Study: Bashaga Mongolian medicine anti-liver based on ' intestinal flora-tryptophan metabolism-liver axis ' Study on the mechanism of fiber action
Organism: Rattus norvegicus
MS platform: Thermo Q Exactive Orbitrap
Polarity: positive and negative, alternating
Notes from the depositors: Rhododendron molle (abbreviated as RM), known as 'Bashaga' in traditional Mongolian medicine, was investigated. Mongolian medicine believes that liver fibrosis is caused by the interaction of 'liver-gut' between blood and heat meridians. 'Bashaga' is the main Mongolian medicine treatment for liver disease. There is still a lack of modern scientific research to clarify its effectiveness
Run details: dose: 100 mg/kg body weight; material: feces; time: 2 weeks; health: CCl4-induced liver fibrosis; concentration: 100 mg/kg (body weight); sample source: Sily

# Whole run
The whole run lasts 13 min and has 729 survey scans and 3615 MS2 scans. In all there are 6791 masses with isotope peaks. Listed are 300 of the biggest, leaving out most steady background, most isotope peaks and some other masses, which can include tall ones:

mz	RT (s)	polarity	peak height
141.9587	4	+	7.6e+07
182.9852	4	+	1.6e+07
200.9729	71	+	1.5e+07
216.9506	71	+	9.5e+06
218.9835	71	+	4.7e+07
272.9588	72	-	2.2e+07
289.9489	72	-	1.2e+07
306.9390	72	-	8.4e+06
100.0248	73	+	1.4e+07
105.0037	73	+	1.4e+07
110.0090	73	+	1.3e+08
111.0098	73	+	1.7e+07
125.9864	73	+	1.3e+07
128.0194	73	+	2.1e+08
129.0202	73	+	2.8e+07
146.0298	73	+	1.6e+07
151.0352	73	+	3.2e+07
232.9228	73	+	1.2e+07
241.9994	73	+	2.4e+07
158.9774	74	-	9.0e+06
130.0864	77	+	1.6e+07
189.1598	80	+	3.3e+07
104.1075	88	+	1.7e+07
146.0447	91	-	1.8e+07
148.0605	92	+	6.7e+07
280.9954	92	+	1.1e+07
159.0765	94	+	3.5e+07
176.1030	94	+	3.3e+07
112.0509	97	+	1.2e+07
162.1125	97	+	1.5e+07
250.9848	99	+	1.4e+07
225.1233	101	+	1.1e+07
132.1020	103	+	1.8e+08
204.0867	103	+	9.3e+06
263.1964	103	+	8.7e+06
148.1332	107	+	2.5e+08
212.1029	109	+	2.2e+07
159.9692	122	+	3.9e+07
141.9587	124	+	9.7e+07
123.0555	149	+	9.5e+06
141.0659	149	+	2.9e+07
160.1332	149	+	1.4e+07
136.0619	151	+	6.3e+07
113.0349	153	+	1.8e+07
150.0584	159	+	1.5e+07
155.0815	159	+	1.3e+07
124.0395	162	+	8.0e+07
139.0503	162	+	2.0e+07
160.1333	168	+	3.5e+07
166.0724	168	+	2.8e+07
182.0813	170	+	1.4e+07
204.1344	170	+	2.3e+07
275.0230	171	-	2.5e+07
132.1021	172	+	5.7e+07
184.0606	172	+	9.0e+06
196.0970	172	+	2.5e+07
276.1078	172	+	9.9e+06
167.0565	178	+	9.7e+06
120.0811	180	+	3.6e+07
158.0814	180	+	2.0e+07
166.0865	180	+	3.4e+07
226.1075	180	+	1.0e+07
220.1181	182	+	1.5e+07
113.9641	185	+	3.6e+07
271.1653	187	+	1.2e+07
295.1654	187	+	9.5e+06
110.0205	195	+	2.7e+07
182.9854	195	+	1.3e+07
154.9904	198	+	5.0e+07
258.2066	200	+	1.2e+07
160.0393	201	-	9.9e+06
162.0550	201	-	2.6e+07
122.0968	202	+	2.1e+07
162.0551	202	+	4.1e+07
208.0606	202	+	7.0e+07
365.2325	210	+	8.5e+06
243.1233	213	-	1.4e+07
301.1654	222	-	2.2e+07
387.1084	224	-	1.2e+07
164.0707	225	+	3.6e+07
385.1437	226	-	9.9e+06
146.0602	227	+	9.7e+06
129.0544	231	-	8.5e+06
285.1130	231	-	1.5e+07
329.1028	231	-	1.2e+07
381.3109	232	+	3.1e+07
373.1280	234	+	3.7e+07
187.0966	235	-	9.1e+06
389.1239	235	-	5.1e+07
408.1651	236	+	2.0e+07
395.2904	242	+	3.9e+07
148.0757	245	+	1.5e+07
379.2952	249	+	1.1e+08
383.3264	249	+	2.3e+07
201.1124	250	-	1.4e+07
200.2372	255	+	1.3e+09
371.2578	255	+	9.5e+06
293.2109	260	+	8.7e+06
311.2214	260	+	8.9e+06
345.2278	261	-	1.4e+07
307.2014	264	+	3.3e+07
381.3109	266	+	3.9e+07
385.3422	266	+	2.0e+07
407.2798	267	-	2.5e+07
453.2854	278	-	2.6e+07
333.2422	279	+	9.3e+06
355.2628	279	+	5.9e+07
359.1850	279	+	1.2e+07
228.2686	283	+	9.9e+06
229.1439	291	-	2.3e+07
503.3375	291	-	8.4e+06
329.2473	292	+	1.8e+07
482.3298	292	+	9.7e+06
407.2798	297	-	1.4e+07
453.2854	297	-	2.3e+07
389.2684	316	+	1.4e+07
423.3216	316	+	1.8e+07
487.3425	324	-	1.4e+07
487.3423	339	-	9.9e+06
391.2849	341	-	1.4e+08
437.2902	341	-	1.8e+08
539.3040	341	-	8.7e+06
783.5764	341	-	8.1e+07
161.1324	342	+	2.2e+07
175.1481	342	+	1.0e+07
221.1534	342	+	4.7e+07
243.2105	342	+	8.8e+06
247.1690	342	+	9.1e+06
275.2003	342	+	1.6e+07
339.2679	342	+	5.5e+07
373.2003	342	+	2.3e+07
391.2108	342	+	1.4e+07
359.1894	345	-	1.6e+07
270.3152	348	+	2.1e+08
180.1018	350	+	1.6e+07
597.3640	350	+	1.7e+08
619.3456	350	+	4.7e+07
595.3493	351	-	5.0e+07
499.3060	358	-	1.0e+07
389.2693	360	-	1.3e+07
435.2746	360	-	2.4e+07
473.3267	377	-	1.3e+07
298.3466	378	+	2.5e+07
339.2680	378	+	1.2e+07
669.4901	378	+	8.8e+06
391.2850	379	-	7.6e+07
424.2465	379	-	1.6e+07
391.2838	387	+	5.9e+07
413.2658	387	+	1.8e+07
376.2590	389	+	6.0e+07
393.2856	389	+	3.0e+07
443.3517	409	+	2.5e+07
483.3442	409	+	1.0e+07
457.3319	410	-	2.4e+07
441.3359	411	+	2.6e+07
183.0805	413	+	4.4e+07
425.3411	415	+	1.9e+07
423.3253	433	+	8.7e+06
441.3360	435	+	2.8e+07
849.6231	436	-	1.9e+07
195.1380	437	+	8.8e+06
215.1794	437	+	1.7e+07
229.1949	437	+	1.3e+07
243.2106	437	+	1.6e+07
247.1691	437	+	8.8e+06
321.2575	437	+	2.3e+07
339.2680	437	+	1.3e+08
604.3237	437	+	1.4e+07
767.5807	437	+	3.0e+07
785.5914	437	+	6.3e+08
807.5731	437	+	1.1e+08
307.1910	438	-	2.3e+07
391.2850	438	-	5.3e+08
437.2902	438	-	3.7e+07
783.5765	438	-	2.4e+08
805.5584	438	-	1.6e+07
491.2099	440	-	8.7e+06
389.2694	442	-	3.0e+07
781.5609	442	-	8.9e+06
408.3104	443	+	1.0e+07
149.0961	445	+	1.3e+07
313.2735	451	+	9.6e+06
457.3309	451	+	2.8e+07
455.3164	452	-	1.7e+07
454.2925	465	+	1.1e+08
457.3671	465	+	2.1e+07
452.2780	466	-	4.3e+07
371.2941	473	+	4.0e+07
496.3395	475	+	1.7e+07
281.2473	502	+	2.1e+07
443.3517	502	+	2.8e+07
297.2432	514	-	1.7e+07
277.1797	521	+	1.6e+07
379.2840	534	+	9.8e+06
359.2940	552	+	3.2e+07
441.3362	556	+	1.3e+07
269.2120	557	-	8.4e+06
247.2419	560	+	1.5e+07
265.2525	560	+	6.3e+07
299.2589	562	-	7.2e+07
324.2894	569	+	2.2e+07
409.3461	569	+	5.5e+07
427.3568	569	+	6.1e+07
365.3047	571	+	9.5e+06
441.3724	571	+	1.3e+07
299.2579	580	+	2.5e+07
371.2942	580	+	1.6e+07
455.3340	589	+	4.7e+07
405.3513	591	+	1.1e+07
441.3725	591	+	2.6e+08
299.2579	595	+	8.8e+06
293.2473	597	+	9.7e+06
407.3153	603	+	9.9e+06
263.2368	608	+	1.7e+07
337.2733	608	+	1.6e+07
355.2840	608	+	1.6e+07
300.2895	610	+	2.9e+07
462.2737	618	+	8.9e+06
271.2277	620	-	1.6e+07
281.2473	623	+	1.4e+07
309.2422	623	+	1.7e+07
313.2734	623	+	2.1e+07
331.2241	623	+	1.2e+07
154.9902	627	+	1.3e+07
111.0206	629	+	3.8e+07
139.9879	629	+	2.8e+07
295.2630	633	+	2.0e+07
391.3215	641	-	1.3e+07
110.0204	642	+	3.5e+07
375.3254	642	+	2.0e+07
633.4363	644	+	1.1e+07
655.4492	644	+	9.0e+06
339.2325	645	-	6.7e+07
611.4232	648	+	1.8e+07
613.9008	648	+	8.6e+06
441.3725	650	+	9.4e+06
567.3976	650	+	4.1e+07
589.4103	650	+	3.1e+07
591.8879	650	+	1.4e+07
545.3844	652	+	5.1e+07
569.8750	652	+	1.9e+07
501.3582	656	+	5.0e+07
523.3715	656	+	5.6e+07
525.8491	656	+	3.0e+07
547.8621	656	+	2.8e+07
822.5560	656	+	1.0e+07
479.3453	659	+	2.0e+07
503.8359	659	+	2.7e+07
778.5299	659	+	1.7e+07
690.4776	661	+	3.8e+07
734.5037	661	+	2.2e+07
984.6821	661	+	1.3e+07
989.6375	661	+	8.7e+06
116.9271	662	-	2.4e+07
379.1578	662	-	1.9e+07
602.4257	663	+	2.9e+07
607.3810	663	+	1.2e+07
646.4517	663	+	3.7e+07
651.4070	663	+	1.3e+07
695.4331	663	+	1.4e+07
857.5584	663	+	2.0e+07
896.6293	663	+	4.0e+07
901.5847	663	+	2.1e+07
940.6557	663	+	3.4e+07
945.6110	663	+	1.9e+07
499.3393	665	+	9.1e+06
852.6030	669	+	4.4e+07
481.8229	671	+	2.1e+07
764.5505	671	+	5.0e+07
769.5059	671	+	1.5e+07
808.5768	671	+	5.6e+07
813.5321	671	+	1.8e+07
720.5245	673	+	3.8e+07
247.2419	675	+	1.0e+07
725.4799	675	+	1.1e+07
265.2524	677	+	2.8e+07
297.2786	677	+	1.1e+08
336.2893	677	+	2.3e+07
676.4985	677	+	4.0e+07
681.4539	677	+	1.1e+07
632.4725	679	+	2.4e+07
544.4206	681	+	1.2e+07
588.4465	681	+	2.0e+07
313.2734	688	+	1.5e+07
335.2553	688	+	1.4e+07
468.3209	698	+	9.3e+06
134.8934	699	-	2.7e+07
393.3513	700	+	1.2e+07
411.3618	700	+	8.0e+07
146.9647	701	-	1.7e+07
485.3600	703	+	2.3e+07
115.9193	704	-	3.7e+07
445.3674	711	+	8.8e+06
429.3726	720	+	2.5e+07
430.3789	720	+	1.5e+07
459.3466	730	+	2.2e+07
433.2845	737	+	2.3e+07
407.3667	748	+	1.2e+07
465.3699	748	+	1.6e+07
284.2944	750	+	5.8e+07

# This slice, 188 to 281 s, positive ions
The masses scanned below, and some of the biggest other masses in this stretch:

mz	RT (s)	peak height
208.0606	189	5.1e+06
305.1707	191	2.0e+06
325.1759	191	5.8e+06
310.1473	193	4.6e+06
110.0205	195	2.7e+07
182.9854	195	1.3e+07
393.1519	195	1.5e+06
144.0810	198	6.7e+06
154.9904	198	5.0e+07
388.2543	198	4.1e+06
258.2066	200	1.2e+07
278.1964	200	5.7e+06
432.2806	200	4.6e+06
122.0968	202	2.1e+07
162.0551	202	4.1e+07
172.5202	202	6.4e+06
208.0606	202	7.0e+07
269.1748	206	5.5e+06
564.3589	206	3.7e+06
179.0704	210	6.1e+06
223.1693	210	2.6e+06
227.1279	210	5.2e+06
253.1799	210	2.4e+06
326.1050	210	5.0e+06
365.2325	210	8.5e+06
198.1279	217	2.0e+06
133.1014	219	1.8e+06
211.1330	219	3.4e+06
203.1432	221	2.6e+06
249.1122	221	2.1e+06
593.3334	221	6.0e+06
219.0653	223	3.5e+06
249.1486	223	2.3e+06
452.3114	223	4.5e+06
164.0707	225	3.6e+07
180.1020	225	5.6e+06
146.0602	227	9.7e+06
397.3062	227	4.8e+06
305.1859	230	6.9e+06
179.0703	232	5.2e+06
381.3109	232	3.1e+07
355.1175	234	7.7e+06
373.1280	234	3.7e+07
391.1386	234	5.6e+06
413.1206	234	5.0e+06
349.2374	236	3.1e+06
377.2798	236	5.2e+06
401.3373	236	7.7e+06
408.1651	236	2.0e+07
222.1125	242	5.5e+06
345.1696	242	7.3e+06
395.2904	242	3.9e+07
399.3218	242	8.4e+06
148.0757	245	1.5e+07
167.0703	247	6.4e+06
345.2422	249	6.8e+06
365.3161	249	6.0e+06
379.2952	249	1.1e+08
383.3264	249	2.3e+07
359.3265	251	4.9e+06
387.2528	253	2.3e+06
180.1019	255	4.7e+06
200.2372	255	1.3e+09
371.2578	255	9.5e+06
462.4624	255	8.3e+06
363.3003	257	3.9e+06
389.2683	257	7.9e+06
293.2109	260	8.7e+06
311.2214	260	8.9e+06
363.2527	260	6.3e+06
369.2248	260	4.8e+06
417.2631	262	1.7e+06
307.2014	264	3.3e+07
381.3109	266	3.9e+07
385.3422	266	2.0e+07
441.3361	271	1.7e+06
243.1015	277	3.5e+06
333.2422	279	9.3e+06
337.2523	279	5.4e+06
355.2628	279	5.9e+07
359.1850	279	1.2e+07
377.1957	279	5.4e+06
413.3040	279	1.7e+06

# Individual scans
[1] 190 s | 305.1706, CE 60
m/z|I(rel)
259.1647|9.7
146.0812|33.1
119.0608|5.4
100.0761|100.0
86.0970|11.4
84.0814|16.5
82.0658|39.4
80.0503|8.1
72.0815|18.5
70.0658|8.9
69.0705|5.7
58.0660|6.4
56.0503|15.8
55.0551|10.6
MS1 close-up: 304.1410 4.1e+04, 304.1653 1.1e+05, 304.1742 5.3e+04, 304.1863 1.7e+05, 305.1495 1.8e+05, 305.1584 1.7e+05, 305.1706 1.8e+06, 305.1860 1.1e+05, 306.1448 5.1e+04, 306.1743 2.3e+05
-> Likely formula C13H24N2O6 ([M+H]+, ion C13H25N2O6+). (p = 0.95). Class: Carboxylic acids and derivatives.
Peak assignments: 55.0551 C4H7+; 56.0503 C3H6N+; 58.0660 C3H8N+; 69.0705 C5H9+; 70.0658 C4H8N+; 72.0815 C4H10N+; 80.0503 C5H6N+; 82.0658 C5H8N+; 84.0814 C5H10N+; 86.0970 C5H12N+; 100.0761 C5H10NO+; 119.0608 C7H7N2+; 146.0812 C6H12NO3+
Candidates for C13H24N2O6 [M+H]+, with the chance of each: CCC(C)C(NC(=O)C(NC(C)C(=O)O)C(C)O)C(=O)O (in silico) 0.05; CCC(C)C(NC(=O)C(C)NC(C(=O)O)C(C)O)C(=O)O (in silico) 0.05; other 0.90

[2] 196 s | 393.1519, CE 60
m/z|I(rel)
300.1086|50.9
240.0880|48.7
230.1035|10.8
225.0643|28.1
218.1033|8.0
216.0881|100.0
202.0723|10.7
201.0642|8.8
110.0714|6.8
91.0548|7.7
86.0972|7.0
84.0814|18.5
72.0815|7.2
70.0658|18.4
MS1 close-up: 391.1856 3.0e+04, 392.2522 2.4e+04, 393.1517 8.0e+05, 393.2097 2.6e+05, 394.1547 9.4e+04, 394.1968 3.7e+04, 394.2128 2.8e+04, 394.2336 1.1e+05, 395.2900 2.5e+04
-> Tentatively COC(=O)NC(C(=O)OC)C(O)Cc1c(C)nc2n(C)c3nc[nH]c3c(=O)n12 (C16H20N6O6, [M+H]+). (p = 0.65). Class: Carboxylic acids and derivatives.
Peak assignments: 70.0658 C4H8N+; 72.0815 C4H10N+; 84.0814 C5H10N+; 86.0972 C5H12N+; 91.0548 C7H7+; 110.0714 C5H8N3+; 218.1033 C9H16NO5+; 225.0643 C10H11NO5+•; 230.1035 C10H16NO5+; 240.0880 C11H14NO5+; 300.1086 C11H16N4O6+•
Candidates for C16H20N6O6 [M+H]+, with the chance of each: COC(=O)NC(C(=O)OC)C(O)Cc1c(C)nc2n(C)c3nc[nH]c3c(=O)n12 0.65; other 0.35

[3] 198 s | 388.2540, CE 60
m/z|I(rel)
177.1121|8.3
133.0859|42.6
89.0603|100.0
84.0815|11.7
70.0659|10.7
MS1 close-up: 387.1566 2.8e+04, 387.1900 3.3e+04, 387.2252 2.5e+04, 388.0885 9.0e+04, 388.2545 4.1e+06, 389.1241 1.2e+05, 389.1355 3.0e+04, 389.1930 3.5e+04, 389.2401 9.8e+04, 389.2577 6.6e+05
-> Likely Octaethylene glycol, OCCOCCOCCOCCOCCOCCOCCOCCO (C16H34O9, [M+NH4]+). (p = 0.88). Class: Organooxygen compounds.
Peak assignments: 89.0603 C4H9O2+; 133.0859 C6H13O3+; 177.1121 C8H17O4+
Candidates for C16H34O9 [M+NH4]+, with the chance of each: Octaethylene glycol, OCCOCCOCCOCCOCCOCCOCCOCCO 0.88; other 0.12

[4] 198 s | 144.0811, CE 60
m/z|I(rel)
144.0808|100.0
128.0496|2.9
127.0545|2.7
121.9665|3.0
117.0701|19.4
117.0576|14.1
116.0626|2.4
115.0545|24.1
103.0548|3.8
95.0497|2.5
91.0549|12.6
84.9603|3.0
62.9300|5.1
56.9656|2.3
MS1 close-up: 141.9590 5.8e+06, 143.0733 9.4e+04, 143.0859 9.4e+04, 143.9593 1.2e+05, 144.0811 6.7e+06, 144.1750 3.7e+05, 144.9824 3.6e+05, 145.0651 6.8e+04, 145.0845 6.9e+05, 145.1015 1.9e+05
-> The ion is C10H10N+. (p = 1.00). Class: Indoles and derivatives.
Peak assignments: 91.0549 C7H7+; 103.0548 C8H7+; 115.0545 C9H7+; 116.0626 C9H8+•; 117.0576 C8H7N+•; 117.0701 C9H9+; 127.0545 C10H7+; 128.0496 C9H6N+; 144.0808 C10H10N+ (precursor)

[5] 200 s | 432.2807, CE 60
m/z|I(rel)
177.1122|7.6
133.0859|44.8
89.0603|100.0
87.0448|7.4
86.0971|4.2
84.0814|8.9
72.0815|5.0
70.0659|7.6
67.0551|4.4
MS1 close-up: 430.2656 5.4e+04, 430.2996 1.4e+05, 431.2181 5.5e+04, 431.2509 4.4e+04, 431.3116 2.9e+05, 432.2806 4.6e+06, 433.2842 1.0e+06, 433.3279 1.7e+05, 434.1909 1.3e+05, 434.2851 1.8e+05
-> Likely Nonaethylene glycol, OCCOCCOCCOCCOCCOCCOCCOCCOCCO (C18H38O10, [M+NH4]+). (p = 0.84). Class: Organooxygen compounds.
Peak assignments: 67.0551 C5H7+; 87.0448 C4H7O2+; 89.0603 C4H9O2+; 133.0859 C6H13O3+; 177.1122 C8H17O4+
Candidates for C18H38O10 [M+NH4]+, with the chance of each: Nonaethylene glycol, OCCOCCOCCOCCOCCOCCOCCOCCOCCO 0.84; other 0.16

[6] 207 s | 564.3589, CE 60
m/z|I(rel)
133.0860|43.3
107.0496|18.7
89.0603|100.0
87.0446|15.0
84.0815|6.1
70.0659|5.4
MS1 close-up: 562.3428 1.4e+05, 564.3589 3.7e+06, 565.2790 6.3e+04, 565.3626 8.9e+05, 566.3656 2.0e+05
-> dodecaethylene glycol, OCCOCCOCCOCCOCCOCCOCCOCCOCCOCCOCCOCCO; C24H50O13, [M+NH4]+. No standard was run. (p = 0.93). Class: Organooxygen compounds.
Peak assignments: 87.0446 C4H7O2+; 89.0603 C4H9O2+; 107.0496 C7H7O+; 133.0860 C6H13O3+
Candidates for C24H50O13 [M+NH4]+, with the chance of each: dodecaethylene glycol, OCCOCCOCCOCCOCCOCCOCCOCCOCCOCCOCCOCCO 0.93; other 0.07

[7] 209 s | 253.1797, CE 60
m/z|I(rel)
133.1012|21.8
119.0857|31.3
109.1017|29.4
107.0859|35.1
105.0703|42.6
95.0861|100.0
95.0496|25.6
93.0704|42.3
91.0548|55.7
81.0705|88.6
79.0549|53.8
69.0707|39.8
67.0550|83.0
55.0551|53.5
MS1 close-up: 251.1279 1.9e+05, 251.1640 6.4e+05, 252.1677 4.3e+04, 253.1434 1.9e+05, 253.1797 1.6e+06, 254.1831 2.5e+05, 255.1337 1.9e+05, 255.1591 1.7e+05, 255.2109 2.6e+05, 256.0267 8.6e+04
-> By mass alone: 119.0857 C9H11+, 109.1017 C8H13+, 107.0859 C8H11+, 105.0703 C8H9+, 95.0861 C7H11+, 95.0496 C6H7O+, 93.0704 C7H9+, 91.0548 C7H7+, 81.0705 C6H9+, 79.0549 C6H7+. Often a marker: 91.0548 (benzyl or tropylium); isomers are possible. No confident formula. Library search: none.

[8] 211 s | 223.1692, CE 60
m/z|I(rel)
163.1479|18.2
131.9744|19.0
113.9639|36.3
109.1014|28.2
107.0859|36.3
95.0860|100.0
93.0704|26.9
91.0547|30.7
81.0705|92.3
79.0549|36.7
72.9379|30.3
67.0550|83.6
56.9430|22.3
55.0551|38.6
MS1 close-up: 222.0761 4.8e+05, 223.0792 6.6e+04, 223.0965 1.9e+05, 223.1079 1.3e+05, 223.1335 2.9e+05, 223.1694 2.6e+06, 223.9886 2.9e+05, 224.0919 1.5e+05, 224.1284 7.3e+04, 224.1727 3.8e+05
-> The ion is C14H23O2+. (p = 1.00).
Peak assignments: 55.0551 C4H7+; 67.0550 C5H7+; 79.0549 C6H7+; 81.0705 C6H9+; 91.0547 C7H7+; 93.0704 C7H9+; 95.0860 C7H11+; 107.0859 C8H11+; 109.1014 C8H13+; 163.1479 C12H19+

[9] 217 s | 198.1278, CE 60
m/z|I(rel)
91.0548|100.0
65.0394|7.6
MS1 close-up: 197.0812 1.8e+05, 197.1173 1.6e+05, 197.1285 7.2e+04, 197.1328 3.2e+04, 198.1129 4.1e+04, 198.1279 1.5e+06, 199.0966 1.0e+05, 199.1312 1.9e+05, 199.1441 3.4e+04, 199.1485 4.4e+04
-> The ion is C14H16N+. (p = 1.00). Class: Benzene and substituted derivatives.
Peak assignments: 65.0394 C5H5+; 91.0548 C7H7+

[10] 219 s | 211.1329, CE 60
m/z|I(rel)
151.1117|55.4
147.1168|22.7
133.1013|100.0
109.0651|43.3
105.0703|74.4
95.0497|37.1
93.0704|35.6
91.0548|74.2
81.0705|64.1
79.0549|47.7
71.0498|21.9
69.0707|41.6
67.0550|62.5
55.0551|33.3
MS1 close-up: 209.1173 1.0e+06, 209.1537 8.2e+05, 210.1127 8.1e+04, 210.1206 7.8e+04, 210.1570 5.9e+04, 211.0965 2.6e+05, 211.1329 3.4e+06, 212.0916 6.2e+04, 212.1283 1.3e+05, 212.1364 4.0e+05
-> Likely formula C12H18O3 ([M+H]+, ion C12H19O3+). (p = 0.79).
Peak assignments: 55.0551 C4H7+; 67.0550 C5H7+; 69.0707 C5H9+; 71.0498 C4H7O+; 79.0549 C6H7+; 81.0705 C6H9+; 91.0548 C7H7+; 93.0704 C7H9+; 95.0497 C6H7O+; 105.0703 C8H9+; 109.0651 C7H9O+; 133.1013 C10H13+; 147.1168 C11H15+; 151.1117 C10H15O+

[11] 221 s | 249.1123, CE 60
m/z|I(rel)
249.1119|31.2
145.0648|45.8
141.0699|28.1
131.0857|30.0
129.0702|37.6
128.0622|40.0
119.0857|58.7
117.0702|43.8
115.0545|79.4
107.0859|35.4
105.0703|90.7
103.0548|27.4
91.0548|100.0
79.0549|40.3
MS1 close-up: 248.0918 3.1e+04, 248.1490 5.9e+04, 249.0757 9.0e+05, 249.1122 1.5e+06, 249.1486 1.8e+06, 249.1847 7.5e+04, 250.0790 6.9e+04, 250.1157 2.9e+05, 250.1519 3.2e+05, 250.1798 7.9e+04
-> The ion is C14H17O4+. (p = 0.94).
Peak assignments: 79.0549 C6H7+; 91.0548 C7H7+; 103.0548 C8H7+; 105.0703 C8H9+; 107.0859 C8H11+; 115.0545 C9H7+; 117.0702 C9H9+; 119.0857 C9H11+; 128.0622 C10H8+•; 129.0702 C10H9+; 131.0857 C10H11+; 141.0699 C11H9+; 145.0648 C10H9O+; 249.1119 C14H17O4+ (precursor)

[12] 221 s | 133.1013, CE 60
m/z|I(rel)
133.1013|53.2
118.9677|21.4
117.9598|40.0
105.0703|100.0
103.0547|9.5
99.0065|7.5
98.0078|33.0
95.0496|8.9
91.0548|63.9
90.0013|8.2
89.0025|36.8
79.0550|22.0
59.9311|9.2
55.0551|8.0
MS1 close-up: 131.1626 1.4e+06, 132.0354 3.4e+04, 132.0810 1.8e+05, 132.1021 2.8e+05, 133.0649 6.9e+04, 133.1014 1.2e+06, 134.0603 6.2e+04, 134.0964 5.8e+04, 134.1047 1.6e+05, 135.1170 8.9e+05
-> The ion is C10H13+. (p = 1.00).
Peak assignments: 55.0551 C4H7+; 79.0550 C6H7+; 91.0548 C7H7+; 103.0547 C8H7+; 105.0703 C8H9+; 133.1013 C10H13+ (precursor)

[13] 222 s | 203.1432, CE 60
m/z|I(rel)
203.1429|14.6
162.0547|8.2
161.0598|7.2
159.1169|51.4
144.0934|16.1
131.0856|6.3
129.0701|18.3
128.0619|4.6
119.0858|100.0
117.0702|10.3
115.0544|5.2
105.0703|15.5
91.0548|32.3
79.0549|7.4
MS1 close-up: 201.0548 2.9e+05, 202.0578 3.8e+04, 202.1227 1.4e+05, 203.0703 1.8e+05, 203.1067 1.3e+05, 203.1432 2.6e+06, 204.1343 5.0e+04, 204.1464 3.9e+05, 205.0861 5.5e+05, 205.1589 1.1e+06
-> The ion is C14H19O+. (p = 0.99).
Peak assignments: 79.0549 C6H7+; 91.0548 C7H7+; 105.0703 C8H9+; 115.0544 C9H7+; 117.0702 C9H9+; 119.0858 C9H11+; 129.0701 C10H9+; 131.0856 C10H11+; 144.0934 C11H12+•; 159.1169 C12H15+; 203.1429 C14H19O+ (precursor)

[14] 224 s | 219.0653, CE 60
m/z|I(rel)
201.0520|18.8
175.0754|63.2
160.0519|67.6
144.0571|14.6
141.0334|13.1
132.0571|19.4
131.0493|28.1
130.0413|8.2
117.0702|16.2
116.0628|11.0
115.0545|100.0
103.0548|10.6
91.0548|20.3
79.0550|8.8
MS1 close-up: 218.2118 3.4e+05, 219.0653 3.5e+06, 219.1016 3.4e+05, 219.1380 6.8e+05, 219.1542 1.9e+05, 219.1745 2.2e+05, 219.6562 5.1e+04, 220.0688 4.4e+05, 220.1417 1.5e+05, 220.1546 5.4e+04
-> Likely formula C12H10O4 ([M+H]+, ion C12H11O4+). (p = 0.99). Class: Naphthalenes.
Peak assignments: 79.0550 C6H7+; 91.0548 C7H7+; 103.0548 C8H7+; 115.0545 C9H7+; 116.0628 C9H8+•; 117.0702 C9H9+; 131.0493 C9H7O+; 132.0571 C9H8O+•; 144.0571 C10H8O+•; 160.0519 C10H8O2+•; 175.0754 C11H11O2+

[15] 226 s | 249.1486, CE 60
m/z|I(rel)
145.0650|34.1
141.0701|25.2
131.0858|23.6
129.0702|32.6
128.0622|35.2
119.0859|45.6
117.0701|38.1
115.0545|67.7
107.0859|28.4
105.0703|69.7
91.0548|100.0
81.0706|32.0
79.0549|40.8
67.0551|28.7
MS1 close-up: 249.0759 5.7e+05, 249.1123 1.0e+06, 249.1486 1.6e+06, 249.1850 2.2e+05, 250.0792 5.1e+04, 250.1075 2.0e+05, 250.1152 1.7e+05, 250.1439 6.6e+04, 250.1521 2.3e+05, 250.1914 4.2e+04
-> The ion is C15H21O3+. (p = 1.00).
Peak assignments: 67.0551 C5H7+; 79.0549 C6H7+; 81.0706 C6H9+; 91.0548 C7H7+; 105.0703 C8H9+; 107.0859 C8H11+; 115.0545 C9H7+; 117.0701 C9H9+; 119.0859 C9H11+; 128.0622 C10H8+•; 129.0702 C10H9+; 131.0858 C10H11+; 145.0650 C10H9O+

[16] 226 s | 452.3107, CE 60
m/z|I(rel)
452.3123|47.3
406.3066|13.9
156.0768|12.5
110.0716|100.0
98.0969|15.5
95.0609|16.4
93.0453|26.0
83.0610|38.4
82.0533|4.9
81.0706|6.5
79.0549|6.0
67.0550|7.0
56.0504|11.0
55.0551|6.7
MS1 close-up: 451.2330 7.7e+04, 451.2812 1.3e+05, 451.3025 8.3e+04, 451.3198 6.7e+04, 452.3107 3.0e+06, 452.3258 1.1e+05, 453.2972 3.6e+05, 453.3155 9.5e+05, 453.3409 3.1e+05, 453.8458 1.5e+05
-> Likely formula C24H41N3O5 ([M+H]+, ion C24H42N3O5+). (p = 0.90). Class: Carboxylic acids and derivatives.
Peak assignments: 55.0551 C4H7+; 56.0504 C3H6N+; 67.0550 C5H7+; 79.0549 C6H7+; 81.0706 C6H9+; 83.0610 C4H7N2+; 93.0453 C5H5N2+; 95.0609 C5H7N2+; 98.0969 C6H12N+; 110.0716 C5H8N3+; 156.0768 C6H10N3O2+; 452.3123 C24H42N3O5+ (precursor)
Candidates for C24H41N3O5 [M+H]+, with the chance of each: O=C(O)CCCCCCCCCCCCCCCCC(=O)NC(Cc1cnc[nH]1)C(=O)O (in silico) 0.09; O=C(CCCCCCCC1OC1CCCCCCCCO)NC(Cc1cnc[nH]1)C(=O)O (in silico) 0.05; other 0.86

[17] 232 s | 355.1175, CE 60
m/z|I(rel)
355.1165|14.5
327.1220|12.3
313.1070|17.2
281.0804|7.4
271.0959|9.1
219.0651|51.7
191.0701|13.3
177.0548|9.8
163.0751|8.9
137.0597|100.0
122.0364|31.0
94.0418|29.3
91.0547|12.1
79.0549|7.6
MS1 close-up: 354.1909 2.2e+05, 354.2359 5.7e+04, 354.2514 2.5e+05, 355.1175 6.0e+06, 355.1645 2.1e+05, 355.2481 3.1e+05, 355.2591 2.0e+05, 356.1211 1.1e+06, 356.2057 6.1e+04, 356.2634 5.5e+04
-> The ion is C20H19O6+. (p = 0.96).
Peak assignments: 79.0549 C6H7+; 91.0547 C7H7+; 94.0418 C6H6O+•; 122.0364 C7H6O2+•; 137.0597 C8H9O2+; 163.0751 C10H11O2+; 177.0548 C10H9O3+; 191.0701 C11H11O3+; 355.1165 C20H19O6+ (precursor)

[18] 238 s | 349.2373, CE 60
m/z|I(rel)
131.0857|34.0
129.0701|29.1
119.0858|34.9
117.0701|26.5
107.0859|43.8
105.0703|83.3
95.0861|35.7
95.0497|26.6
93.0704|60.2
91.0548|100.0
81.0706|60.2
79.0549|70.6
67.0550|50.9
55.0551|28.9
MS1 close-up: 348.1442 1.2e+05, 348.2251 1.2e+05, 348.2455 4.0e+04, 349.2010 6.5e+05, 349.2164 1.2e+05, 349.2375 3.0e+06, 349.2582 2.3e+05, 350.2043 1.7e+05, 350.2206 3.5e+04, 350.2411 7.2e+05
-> The ion is C21H33O4+. (p = 1.00).
Peak assignments: 55.0551 C4H7+; 67.0550 C5H7+; 79.0549 C6H7+; 81.0706 C6H9+; 91.0548 C7H7+; 93.0704 C7H9+; 95.0497 C6H7O+; 95.0861 C7H11+; 105.0703 C8H9+; 107.0859 C8H11+; 117.0701 C9H9+; 119.0858 C9H11+; 129.0701 C10H9+; 131.0857 C10H11+

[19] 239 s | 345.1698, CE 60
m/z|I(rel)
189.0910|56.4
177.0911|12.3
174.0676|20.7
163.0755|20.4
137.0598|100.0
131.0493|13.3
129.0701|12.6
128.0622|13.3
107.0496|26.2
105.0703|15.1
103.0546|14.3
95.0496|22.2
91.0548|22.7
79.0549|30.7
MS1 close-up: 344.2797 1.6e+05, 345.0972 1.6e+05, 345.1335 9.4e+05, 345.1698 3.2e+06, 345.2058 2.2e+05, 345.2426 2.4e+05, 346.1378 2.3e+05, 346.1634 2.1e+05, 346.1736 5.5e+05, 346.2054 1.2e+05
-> The ion is C20H25O5+. (p = 0.99).
Peak assignments: 79.0549 C6H7+; 91.0548 C7H7+; 95.0496 C6H7O+; 103.0546 C8H7+; 105.0703 C8H9+; 107.0496 C7H7O+; 128.0622 C10H8+•; 129.0701 C10H9+; 131.0493 C9H7O+; 137.0598 C8H9O2+; 163.0755 C10H11O2+; 174.0676 C11H10O2+•; 177.0911 C11H13O2+; 189.0910 C12H13O2+

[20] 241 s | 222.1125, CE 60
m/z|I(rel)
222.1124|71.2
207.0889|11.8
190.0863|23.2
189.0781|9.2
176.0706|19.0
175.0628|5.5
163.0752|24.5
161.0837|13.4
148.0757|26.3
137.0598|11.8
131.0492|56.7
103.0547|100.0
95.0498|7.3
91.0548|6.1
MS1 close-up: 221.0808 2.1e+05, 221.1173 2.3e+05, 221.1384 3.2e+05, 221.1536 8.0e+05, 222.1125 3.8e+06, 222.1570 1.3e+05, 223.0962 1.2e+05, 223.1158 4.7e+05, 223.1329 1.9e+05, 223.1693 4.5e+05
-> The ion is C12H16NO3+. (p = 0.99).
Peak assignments: 91.0548 C7H7+; 95.0498 C6H7O+; 103.0547 C8H7+; 131.0492 C9H7O+; 137.0598 C8H9O2+; 148.0757 C9H10NO+; 161.0837 C10H11NO+•; 163.0752 C10H11O2+; 176.0706 C10H10NO2+; 190.0863 C11H12NO2+; 207.0889 C11H13NO3+•; 222.1124 C12H16NO3+ (precursor)
Candidates for C12H15NO3 [M+H]+, with the chance of each: N-[3-(4-hydroxy-3-methoxyphenyl)prop-2-enyl]acetamide, COc1cc(C=CCNC(C)=O)ccc1O 0.28; other 0.72

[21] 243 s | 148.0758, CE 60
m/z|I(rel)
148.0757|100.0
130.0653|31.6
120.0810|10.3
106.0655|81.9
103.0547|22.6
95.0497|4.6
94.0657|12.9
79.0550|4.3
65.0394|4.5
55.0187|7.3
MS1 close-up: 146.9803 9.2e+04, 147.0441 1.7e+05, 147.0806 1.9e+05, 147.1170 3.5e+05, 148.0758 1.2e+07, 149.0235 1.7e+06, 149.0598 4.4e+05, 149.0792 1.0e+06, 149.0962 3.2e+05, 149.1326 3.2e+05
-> The ion is C9H10NO+. (p = 1.00). Class: Quinolines and derivatives. May be an in-source fragment.
Peak assignments: 55.0187 C3H3O+; 65.0394 C5H5+; 79.0550 C6H7+; 94.0657 C6H8N+; 95.0497 C6H7O+; 103.0547 C8H7+; 106.0655 C7H8N+; 120.0810 C8H10N+; 130.0653 C9H8N+; 148.0757 C9H10NO+ (precursor)

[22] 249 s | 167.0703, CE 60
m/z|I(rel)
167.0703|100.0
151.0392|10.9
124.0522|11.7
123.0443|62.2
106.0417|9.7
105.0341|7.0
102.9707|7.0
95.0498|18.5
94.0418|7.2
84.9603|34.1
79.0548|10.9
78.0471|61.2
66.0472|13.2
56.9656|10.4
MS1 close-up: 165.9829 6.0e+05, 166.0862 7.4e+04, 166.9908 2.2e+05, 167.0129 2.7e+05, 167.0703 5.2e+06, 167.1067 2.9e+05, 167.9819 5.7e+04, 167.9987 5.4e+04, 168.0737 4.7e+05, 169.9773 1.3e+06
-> The ion is C9H11O3+. (p = 0.99).
Peak assignments: 78.0471 C6H6+•; 79.0548 C6H7+; 94.0418 C6H6O+•; 95.0498 C6H7O+; 105.0341 C7H5O+; 106.0417 C7H6O+•; 123.0443 C7H7O2+; 124.0522 C7H8O2+•; 151.0392 C8H7O3+; 167.0703 C9H11O3+ (precursor)

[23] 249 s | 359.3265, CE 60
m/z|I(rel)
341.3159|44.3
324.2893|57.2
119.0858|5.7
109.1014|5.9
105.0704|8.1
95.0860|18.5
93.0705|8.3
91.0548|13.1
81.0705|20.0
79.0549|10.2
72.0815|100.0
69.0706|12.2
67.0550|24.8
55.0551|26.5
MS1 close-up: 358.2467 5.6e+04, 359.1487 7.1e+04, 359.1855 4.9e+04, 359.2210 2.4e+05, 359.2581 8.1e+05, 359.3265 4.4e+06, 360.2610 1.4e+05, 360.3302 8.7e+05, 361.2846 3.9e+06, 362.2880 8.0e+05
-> Likely formula C20H42N2O3 ([M+H]+, ion C20H43N2O3+). (p = 0.94).
Peak assignments: 55.0551 C4H7+; 67.0550 C5H7+; 69.0706 C5H9+; 72.0815 C4H10N+; 79.0549 C6H7+; 81.0705 C6H9+; 91.0548 C7H7+; 93.0705 C7H9+; 95.0860 C7H11+; 105.0704 C8H9+; 109.1014 C8H13+; 119.0858 C9H11+
Candidates for C20H42N2O3 [M+H]+, with the chance of each: NCCCCNC(=O)CCCCCCCCC(O)CCCCCCO (in silico) 0.09; NCCCCNC(=O)CCCCCCCC(O)CCCCCCCO (in silico) 0.07; other 0.84

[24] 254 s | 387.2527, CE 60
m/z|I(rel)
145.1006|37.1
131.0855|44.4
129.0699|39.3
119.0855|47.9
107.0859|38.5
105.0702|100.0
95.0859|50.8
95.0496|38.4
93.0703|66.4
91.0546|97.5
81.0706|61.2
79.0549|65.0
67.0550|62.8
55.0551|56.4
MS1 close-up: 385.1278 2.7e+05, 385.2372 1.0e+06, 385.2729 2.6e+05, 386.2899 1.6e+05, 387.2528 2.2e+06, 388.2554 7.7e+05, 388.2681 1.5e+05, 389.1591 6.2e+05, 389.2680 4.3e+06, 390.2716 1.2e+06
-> The ion is C24H35O4+. (p = 1.00).
Peak assignments: 55.0551 C4H7+; 67.0550 C5H7+; 79.0549 C6H7+; 81.0706 C6H9+; 91.0546 C7H7+; 93.0703 C7H9+; 95.0496 C6H7O+; 95.0859 C7H11+; 105.0702 C8H9+; 107.0859 C8H11+; 119.0855 C9H11+; 129.0699 C10H9+; 131.0855 C10H11+

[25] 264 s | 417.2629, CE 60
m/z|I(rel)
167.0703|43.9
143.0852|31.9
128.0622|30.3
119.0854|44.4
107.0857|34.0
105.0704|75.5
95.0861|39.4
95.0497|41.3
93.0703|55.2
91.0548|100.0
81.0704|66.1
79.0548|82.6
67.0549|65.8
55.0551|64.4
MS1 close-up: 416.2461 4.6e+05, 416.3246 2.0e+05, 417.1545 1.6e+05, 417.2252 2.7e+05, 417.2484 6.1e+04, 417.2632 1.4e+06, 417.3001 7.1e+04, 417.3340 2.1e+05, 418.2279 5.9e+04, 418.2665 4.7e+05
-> Ion C25H37O5+; neutral C25H36O5, RDBE 8; structure open.
Peak assignments: 55.0551 C4H7+; 67.0549 C5H7+; 79.0548 C6H7+; 81.0704 C6H9+; 91.0548 C7H7+; 93.0703 C7H9+; 95.0497 C6H7O+; 95.0861 C7H11+; 105.0704 C8H9+; 107.0857 C8H11+; 119.0854 C9H11+; 128.0622 C10H8+•; 143.0852 C11H11+; 167.0703 C9H11O3+

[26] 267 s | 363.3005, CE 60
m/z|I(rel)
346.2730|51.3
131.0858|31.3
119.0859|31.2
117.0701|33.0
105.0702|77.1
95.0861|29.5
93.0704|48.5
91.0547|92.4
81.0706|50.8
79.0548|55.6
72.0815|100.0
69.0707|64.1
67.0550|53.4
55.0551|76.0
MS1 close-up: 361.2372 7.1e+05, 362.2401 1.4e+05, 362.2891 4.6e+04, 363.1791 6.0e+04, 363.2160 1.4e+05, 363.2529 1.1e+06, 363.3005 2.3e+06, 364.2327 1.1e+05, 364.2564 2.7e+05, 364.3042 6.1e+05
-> Tentative composition C22H39N2O2+. (p = 0.74).
Peak assignments: 55.0551 C4H7+; 67.0550 C5H7+; 69.0707 C5H9+; 72.0815 C4H10N+; 79.0548 C6H7+; 81.0706 C6H9+; 91.0547 C7H7+; 93.0704 C7H9+; 95.0861 C7H11+; 105.0702 C8H9+; 117.0701 C9H9+; 119.0859 C9H11+; 131.0858 C10H11+

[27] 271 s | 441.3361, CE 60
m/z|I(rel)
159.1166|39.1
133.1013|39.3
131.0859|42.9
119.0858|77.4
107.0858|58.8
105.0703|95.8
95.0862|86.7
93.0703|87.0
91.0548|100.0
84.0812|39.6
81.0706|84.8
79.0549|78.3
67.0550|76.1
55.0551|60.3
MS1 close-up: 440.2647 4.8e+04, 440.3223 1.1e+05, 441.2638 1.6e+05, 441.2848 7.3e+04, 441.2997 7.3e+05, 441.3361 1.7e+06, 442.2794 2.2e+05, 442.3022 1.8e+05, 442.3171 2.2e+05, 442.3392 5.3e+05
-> By mass alone: 133.1013 C10H13+, 131.0859 C10H11+, 119.0858 C9H11+, 107.0858 C8H11+, 105.0703 C8H9+, 95.0862 C7H11+, 93.0703 C7H9+, 91.0548 C7H7+, 84.0812 C5H10N+, 81.0706 C6H9+, 79.0549 C6H7+. Often a marker: 91.0548 (benzyl or tropylium), 84.0812 (lysine or pipecolate immonium); isomers are possible. No confident formula. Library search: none.

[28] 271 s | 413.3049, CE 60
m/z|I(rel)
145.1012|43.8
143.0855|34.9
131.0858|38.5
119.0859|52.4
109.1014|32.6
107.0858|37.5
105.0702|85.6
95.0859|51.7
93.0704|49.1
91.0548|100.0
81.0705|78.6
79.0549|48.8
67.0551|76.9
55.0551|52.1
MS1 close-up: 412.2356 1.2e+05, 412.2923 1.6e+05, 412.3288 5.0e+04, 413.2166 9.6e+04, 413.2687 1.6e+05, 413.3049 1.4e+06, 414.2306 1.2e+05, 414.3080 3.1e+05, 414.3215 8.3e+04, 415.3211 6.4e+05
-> The ion is C27H41O3+. (p = 1.00). Class: Steroids and steroid derivatives.
Peak assignments: 55.0551 C4H7+; 67.0551 C5H7+; 79.0549 C6H7+; 81.0705 C6H9+; 91.0548 C7H7+; 93.0704 C7H9+; 95.0859 C7H11+; 105.0702 C8H9+; 107.0858 C8H11+; 109.1014 C8H13+; 119.0859 C9H11+; 131.0858 C10H11+; 143.0855 C11H11+; 145.1012 C11H13+

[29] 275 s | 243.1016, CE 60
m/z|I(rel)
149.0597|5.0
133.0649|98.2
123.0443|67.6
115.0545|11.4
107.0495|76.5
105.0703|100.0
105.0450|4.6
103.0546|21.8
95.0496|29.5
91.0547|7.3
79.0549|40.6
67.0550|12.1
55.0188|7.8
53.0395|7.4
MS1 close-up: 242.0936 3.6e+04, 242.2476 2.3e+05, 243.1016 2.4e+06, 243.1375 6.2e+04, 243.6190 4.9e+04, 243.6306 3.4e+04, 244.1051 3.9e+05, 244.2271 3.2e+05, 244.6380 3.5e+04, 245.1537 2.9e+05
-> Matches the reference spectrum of Equol. Formula C15H14O3, ion [M+H]+, structure Oc1ccc(C2COc3cc(O)ccc3C2)cc1. Belongs to Isoflavonoids.
Peak assignments: 55.0188 C3H3O+; 67.0550 C5H7+; 79.0549 C6H7+; 95.0496 C6H7O+; 103.0546 C8H7+; 105.0703 C8H9+; 107.0495 C7H7O+ hydroxybenzyl; 115.0545 C9H7+; 123.0443 C7H7O2+; 133.0649 C9H9O+

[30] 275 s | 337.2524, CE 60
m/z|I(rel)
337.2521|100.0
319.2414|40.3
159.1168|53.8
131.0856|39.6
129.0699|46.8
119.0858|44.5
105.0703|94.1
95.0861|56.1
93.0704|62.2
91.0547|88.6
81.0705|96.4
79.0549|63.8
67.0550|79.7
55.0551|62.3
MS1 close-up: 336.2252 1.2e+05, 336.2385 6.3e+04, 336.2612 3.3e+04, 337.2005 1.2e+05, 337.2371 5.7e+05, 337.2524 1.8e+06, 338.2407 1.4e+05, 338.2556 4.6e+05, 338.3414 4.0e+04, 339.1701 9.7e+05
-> The ion is C24H33O+. (p = 0.99).
Peak assignments: 55.0551 C4H7+; 67.0550 C5H7+; 79.0549 C6H7+; 81.0705 C6H9+; 91.0547 C7H7+; 93.0704 C7H9+; 95.0861 C7H11+; 105.0703 C8H9+; 119.0858 C9H11+; 129.0699 C10H9+; 131.0856 C10H11+; 159.1168 C12H15+; 337.2521 C24H33O+ (precursor)

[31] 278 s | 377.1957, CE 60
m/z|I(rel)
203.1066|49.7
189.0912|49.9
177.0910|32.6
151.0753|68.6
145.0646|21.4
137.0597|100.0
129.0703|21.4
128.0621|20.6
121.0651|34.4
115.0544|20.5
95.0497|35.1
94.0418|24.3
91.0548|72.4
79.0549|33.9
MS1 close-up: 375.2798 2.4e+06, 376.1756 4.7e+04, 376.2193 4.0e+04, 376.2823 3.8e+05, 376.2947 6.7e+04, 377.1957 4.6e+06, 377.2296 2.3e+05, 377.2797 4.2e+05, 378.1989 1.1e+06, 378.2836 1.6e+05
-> Likely formula C21H28O6 ([M+H]+, ion C21H29O6+). (p = 0.97).
Peak assignments: 79.0549 C6H7+; 91.0548 C7H7+; 94.0418 C6H6O+•; 95.0497 C6H7O+; 115.0544 C9H7+; 121.0651 C8H9O+; 128.0621 C10H8+•; 129.0703 C10H9+; 137.0597 C8H9O2+; 145.0646 C10H9O+; 151.0753 C9H11O2+; 177.0910 C11H13O2+; 189.0912 C12H13O2+; 203.1066 C13H15O2+
Candidates for C21H28O6 [M+H]+, with the chance of each: 1,2-bis(3,4-dimethoxyphenyl)pentane-1,5-diol, COc1ccc(C(O)C(CCCO)c2ccc(OC)c(OC)c2)cc1OC 0.15; other 0.85

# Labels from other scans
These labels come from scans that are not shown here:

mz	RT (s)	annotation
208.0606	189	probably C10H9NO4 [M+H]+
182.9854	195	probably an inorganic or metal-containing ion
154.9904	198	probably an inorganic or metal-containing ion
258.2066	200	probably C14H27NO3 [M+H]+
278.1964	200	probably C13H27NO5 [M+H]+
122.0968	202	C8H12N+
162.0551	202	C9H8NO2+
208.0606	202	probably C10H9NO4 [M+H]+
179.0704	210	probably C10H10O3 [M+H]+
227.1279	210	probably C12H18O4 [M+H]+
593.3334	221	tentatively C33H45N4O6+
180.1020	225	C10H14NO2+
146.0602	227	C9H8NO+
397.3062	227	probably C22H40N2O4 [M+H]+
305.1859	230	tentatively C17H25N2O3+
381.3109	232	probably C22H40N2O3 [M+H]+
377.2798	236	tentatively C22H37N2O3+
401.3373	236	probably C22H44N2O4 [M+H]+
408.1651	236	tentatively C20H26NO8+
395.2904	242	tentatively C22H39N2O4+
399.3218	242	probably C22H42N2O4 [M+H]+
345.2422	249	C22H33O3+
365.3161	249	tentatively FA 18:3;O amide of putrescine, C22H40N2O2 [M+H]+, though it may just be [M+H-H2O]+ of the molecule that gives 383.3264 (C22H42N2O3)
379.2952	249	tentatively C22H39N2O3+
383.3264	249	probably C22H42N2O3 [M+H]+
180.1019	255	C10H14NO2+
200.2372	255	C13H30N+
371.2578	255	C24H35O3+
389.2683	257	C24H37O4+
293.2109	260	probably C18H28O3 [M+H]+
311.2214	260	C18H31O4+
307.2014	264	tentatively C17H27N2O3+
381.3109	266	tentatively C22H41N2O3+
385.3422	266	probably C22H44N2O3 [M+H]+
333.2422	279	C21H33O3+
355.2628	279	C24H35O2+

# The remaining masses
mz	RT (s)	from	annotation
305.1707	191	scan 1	probably C13H24N2O6 [M+H]+
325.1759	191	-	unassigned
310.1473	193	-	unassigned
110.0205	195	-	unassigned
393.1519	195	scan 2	tentatively COC(=O)NC(C(=O)OC)C(O)Cc1c(C)nc2n(C)c3nc[nH]c3c(=O)n12, C16H20N6O6 [M+H]+
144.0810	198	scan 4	C10H10N+
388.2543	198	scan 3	likely Octaethylene glycol, C16H34O9 [M+NH4]+, usually a lab contaminant
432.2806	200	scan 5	likely Nonaethylene glycol, C18H38O10 [M+NH4]+, usually a lab contaminant
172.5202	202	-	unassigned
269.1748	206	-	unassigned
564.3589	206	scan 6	dodecaethylene glycol, C24H50O13 [M+NH4]+, usually a lab contaminant
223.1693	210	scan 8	C14H23O2+
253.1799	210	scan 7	unassigned
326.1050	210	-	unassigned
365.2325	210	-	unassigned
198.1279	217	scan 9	C14H16N+
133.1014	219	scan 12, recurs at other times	C10H13+ (perhaps background, or a peak's tail)
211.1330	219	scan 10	probably C12H18O3 [M+H]+
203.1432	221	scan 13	C14H19O+
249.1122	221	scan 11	C14H17O4+
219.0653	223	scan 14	probably C12H10O4 [M+H]+
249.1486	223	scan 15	C15H21O3+
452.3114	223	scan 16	probably C24H41N3O5 [M+H]+
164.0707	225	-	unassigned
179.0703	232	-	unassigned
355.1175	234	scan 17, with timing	probably [M+H-2H2O]+ of the molecule that gives 408.1651 (tentatively C20H22O8)
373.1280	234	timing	probably [M+H-H2O]+ of the molecule that gives 408.1651 (tentatively C20H22O8)
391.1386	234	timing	probably [M+H]+ of the molecule that gives 408.1651 (tentatively C20H22O8)
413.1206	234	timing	probably [M+Na]+ of the molecule that gives 408.1651 (tentatively C20H22O8)
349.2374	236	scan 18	C21H33O4+
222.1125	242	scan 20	C12H16NO3+
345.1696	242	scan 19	C20H25O5+
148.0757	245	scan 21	C9H10NO+
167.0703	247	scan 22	C9H11O3+
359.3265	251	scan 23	probably C20H42N2O3 [M+H]+
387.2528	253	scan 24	C24H35O4+
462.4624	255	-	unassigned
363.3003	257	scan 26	tentatively C22H39N2O2+
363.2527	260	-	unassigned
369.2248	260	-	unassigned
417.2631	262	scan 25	C25H37O5+
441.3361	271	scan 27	unassigned
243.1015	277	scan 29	putatively Equol, C15H14O3 [M+H]+
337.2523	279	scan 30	C24H33O+
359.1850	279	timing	probably [M+H-H2O]+ of the molecule that gives 377.1957 (C21H28O6)
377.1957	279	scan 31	probably C21H28O6 [M+H]+
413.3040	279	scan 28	C27H41O3+

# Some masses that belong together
- At 236 s, 5 masses probably come from one molecule, C20H22O8: 408.1651 [M+NH4]+, 391.1386 [M+H]+, 413.1206 [M+Na]+, 373.1280 [M+H-H2O]+ and 355.1175 [M+H-2H2O]+.
- At 279 s, 2 masses probably come from one molecule, C21H28O6: 377.1957 [M+H]+ and 359.1850 [M+H-H2O]+.